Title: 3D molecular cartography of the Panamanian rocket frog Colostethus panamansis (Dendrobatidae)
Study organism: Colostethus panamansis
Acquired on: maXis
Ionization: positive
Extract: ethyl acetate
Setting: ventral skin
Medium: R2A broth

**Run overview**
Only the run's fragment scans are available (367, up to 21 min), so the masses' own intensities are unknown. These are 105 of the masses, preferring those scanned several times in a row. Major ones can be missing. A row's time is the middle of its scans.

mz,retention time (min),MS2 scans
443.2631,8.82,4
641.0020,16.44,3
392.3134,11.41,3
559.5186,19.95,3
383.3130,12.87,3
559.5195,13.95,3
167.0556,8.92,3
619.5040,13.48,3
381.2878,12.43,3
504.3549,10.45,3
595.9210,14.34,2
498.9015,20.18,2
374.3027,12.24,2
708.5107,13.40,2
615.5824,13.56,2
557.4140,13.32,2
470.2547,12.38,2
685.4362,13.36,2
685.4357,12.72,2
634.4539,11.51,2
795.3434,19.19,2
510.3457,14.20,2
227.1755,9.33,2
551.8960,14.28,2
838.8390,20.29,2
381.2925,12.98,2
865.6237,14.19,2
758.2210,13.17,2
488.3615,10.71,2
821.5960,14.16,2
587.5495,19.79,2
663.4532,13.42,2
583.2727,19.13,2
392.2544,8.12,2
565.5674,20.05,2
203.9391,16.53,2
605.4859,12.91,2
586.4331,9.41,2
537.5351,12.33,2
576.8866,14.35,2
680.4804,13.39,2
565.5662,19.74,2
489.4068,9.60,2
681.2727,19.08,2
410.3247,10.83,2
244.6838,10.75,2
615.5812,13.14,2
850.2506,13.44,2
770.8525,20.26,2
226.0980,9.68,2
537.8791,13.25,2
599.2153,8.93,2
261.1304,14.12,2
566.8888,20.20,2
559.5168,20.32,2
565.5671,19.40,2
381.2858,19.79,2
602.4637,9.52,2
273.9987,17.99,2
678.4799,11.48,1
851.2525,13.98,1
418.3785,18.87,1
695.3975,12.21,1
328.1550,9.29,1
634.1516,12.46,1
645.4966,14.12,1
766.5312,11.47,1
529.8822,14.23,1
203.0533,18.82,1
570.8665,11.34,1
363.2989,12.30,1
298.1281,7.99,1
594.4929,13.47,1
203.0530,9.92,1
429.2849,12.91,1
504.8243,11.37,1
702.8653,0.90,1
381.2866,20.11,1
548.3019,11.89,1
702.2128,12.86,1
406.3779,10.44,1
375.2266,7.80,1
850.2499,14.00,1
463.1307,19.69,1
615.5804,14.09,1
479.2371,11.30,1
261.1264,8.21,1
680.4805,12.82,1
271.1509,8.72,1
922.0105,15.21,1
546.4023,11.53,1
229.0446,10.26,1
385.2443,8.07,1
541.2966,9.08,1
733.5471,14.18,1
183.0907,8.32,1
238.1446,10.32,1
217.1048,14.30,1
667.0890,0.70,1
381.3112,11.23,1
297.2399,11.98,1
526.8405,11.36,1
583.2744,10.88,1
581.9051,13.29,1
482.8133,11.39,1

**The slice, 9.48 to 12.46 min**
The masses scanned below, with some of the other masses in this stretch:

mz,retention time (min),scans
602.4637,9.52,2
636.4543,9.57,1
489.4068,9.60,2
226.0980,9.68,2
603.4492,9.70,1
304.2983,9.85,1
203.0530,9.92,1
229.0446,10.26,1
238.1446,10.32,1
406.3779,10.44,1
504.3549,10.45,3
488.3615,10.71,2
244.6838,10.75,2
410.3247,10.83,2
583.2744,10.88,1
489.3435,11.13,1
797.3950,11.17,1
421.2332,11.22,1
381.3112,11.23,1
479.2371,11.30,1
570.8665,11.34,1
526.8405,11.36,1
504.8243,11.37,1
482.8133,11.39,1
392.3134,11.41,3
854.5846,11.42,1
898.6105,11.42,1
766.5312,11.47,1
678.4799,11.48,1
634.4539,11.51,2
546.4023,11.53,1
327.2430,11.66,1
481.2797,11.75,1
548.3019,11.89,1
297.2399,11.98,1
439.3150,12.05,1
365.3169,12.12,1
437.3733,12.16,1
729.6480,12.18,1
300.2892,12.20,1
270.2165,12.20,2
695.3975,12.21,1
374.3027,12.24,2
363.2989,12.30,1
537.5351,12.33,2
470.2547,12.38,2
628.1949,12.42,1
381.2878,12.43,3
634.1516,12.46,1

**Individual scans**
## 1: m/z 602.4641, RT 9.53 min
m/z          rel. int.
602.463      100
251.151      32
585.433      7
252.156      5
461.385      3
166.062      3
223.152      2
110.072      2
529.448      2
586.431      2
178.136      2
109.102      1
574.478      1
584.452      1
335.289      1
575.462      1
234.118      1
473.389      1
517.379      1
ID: Mass differences fit NH3 to 585.433. Formula: undetermined. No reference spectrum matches.

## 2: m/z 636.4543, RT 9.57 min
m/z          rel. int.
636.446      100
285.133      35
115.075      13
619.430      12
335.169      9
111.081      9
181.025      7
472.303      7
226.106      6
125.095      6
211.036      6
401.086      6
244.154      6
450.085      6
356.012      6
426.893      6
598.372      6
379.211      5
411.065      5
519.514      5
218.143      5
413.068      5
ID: Mass differences fit NH3 to 619.430. Formula candidates: C35H62N3O7+, score 0.13. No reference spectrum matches.

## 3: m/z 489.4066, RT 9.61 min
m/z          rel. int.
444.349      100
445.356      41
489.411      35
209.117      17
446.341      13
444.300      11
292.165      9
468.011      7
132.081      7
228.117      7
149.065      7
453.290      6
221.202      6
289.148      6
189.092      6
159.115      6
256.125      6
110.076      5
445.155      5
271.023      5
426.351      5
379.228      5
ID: Mass differences fit C2H7N to 444.349. Formula candidates: C30H53N2O3+, score 0.34. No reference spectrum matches.

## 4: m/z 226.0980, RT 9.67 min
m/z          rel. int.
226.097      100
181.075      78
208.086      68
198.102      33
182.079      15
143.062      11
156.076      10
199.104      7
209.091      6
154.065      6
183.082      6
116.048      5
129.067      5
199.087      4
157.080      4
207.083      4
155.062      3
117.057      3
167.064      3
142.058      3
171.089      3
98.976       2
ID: Likely formula C13H11N3O ([M+H]+, ion C13H12N3O+).
Peak assignments: 116.048 C8H6N+ | 143.062 C9H7N2+ (loss of C4H5NO) | 154.065 C11H8N+ (loss of C2H4N2O) | 155.062 C10H7N2+ (loss of C3H5NO) | 181.075 C12H9N2+ (loss of CH3NO) | 198.102 C12H12N3+ (loss of CO) | 199.087 C12H11N2O+ (loss of HCN) | 208.086 C13H10N3+ (loss of H2O) | 226.097 precursor

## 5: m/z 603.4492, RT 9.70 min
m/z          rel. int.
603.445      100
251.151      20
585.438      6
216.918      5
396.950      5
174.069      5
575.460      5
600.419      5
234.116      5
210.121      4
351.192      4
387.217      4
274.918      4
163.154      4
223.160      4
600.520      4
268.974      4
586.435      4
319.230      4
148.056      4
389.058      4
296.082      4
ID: Mass differences fit H2O to 585.438. Low-mass fragments fit 163.154 C6H19N4O+. Formula: undetermined. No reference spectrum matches.

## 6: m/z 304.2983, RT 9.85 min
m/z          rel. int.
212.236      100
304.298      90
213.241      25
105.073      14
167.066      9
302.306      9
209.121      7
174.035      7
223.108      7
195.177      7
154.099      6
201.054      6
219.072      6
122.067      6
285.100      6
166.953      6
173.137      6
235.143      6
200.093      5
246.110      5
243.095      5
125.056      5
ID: [M]+ of C21H38N; a weak lead is Benzododecinium, CCCCCCCCCCCC[N+](C)(C)Cc1ccccc1 or something close to it.
Peak assignments: 212.236 C14H30N+ (loss of C7H8) | 304.298 precursor

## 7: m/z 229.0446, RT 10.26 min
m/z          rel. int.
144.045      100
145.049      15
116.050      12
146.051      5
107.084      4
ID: Formula candidates: C12H9N2OS+, score 0.15. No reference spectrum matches.

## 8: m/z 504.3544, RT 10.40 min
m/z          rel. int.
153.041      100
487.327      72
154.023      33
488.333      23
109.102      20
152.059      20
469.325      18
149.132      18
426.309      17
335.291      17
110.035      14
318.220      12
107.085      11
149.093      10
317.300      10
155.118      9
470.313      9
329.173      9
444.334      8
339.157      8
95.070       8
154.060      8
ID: Mass differences fit NH3 to 487.327, C6H6 to 426.309. Low-mass fragments fit 109.102 C8H13+. Formula: undetermined. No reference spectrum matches.

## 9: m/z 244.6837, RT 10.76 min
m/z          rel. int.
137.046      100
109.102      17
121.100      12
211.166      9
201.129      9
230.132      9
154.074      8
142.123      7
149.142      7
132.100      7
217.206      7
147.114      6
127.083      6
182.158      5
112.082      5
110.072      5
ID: Formula: undetermined. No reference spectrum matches.

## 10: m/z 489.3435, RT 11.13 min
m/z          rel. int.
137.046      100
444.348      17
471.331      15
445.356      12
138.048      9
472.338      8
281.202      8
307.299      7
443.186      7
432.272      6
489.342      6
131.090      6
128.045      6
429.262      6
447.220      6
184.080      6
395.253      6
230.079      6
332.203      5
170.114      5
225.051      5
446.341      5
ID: Mass differences fit H2O to 471.331, CO2 to 445.356. Formula: undetermined. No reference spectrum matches.

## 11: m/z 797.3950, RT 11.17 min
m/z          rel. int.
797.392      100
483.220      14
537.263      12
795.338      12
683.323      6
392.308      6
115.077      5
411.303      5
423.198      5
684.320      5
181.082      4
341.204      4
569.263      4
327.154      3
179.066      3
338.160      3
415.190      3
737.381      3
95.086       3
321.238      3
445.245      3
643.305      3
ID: Low-mass fragments fit 115.077 C6H11O2+, 95.086 C7H11+. Formula: undetermined. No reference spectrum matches.

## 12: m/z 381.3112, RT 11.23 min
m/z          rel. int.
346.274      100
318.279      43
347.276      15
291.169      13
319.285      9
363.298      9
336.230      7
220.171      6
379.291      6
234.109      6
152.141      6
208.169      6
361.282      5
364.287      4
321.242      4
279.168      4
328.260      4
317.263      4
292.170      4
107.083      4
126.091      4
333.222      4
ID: Tentative composition C22H41N2O3+.
Peak assignments: 208.169 C13H22NO+ | 220.171 C14H22NO+ | 318.279 C21H36NO+ (loss of CH5NO2) | 321.242 C20H33O3+ (loss of C2H8N2) | 328.260 C22H34NO+ (loss of 2 H2O + NH3) | 346.274 C22H36NO2+ (loss of H2O + NH3) | 363.298 C22H39N2O2+ (loss of H2O) | 364.287 C22H38NO3+ (loss of NH3)

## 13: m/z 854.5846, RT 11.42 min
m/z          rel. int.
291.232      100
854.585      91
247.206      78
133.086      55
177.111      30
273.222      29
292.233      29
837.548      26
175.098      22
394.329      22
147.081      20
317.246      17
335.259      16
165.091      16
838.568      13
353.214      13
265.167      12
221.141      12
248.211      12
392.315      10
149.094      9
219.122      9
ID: Tentative composition C43H84NO15+.
Peak assignments: 133.086 C6H13O3+ | 147.081 C10H11O+ | 165.091 C10H13O2+ | 175.098 C8H15O4+ | 177.111 C8H17O4+ | 219.122 C10H19O5+ | 247.206 C17H27O+ | 265.167 C12H25O6+ | 273.222 C19H29O+ | 291.232 C19H31O2+ | 317.246 C21H33O2+ | 335.259 C21H35O3+ | 392.315 C24H42NO3+ | 394.329 C24H44NO3+ | 837.548 C43H81O15+ (loss of NH3) | 854.585 precursor

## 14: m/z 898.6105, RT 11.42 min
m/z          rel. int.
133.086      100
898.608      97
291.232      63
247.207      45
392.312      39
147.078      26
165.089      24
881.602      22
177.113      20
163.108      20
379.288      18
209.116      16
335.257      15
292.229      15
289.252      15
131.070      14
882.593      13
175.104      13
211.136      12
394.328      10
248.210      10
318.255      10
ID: Tentative composition C45H88NO16+.
Peak assignments: 131.070 C6H11O3+ | 133.086 C6H13O3+ | 165.089 C10H13O2+ | 177.113 C8H17O4+ | 209.116 C12H17O3+ | 247.207 C17H27O+ | 289.252 C20H33O+ | 291.232 C19H31O2+ | 292.229 C18H30NO2+ | 335.257 C21H35O3+ | 394.328 C24H44NO3+ | 898.608 precursor

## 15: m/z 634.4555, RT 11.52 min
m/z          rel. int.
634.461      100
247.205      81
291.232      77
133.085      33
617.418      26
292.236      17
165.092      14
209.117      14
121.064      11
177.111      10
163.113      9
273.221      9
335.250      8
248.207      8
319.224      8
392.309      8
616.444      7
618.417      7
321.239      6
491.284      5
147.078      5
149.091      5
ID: Formula: undetermined. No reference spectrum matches.

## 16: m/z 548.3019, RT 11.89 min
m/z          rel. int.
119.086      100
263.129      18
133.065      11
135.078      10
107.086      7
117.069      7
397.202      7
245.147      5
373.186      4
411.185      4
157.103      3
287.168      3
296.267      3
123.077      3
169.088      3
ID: Ion C22H42N7O9+; neutral C22H41N7O9, RDBE 6; structure open.
Peak assignments: 107.086 C8H11+ | 117.069 C9H9+ | 119.086 C9H11+ | 133.065 C9H9O+ | 245.147 C11H21N2O4+ | 397.202 C13H29N6O8+

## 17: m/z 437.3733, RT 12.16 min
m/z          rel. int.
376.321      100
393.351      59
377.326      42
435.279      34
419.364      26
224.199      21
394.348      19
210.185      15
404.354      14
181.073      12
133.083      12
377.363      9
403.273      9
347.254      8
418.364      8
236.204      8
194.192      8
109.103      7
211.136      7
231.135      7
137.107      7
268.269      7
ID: Mass differences fit H2O to 419.364. Formula candidates: C26H49N2O3+, score 0.88. The first would be C26H48N2O3 as [M+H]+. Assuming C26H49N2O3+: peaks explained: 419.364 C26H47N2O2+, 393.351 C24H45N2O2+, 376.321 C24H42NO2+, 224.199 C14H26NO+, 210.185 C13H24NO+, 194.192 C13H24N+, 137.107 C8H13N2+. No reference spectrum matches.

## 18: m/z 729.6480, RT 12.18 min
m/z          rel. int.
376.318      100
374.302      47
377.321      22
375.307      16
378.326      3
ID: Formula candidates: C47H85O5+, score 0.10. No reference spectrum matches.

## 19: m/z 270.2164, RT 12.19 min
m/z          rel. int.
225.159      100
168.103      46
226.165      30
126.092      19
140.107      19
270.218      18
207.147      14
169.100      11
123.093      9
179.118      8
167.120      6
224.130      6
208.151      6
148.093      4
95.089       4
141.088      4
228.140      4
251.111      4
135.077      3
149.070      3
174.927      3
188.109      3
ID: Likely formula C14H27N3O2 ([M+H]+, ion C14H28N3O2+).
Peak assignments: 123.093 C7H11N2+ | 126.092 C7H12NO+ | 140.107 C8H14NO+ | 168.103 C9H14NO2+ | 207.147 C12H19N2O+ | 225.159 C12H21N2O2+ (loss of C2H7N) | 270.218 precursor

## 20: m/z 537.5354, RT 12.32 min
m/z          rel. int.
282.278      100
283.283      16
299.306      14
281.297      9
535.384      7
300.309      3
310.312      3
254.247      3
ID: [M+H]+ of C34H68N2O2; a weak lead is N-[2-(hexadecanoylamino)ethyl]hexadecanamide, CCCCCCCCCCCCCCCC(=O)NCCNC(=O)CCCCCCCCCCCCCCC or something close to it. Class: Fatty Acyls.
Peak assignments: 281.297 C18H37N2+ | 282.278 C18H36NO+ | 299.306 C18H39N2O+

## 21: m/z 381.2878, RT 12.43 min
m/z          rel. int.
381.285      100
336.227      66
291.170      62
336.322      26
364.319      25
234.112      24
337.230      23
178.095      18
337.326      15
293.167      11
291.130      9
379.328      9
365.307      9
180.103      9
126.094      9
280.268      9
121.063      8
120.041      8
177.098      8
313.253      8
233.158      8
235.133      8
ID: Tentative composition C20H37N4O3+. This scan alone may not settle the call. Some main peaks are unassigned, so the spectrum may be mixed.

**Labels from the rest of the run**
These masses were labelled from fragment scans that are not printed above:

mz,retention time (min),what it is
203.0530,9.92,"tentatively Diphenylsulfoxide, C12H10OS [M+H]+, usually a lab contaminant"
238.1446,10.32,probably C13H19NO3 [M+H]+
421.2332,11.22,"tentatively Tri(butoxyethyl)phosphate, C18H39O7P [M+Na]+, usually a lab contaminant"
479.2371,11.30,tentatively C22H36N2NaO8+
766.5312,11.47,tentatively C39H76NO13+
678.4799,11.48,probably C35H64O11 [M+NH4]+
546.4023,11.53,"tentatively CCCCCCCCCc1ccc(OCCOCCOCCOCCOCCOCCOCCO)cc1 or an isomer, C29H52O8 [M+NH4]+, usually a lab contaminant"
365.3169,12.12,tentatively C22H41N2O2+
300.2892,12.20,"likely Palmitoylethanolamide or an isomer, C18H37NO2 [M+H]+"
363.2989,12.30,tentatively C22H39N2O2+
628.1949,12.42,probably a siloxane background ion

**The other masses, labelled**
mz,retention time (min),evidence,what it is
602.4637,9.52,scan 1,unassigned
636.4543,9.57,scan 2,unassigned
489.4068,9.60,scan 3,unassigned
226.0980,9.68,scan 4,probably C13H11N3O [M+H]+
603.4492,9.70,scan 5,unassigned
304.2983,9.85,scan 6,"tentatively Benzododecinium or an isomer, C21H38N [M]+, usually a lab contaminant"
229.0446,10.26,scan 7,unassigned
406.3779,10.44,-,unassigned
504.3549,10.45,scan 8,unassigned
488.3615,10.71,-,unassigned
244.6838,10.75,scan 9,unassigned
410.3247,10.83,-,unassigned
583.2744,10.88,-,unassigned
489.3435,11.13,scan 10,unassigned
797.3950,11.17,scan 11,unassigned
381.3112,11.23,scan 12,tentatively C22H41N2O3+
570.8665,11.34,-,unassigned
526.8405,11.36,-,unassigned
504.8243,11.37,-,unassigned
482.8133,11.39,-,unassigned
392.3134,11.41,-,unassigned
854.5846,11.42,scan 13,tentatively C43H84NO15+
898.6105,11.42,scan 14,tentatively C45H88NO16+
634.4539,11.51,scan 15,unassigned
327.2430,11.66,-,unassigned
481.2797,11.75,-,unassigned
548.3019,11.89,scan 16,C22H42N7O9+
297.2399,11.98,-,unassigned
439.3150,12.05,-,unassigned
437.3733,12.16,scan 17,unassigned
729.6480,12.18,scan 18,unassigned
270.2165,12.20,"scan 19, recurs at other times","probably C14H27N3O2 [M+H]+ (perhaps background, or a peak's tail)"
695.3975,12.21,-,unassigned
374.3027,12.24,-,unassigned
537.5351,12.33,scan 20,"tentatively N-[2-(hexadecanoylamino)ethyl]hexadecanamide or an isomer, C34H68N2O2 [M+H]+, usually a lab contaminant"
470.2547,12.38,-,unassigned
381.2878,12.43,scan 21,tentatively C20H37N4O3+ (the spectrum may be mixed)
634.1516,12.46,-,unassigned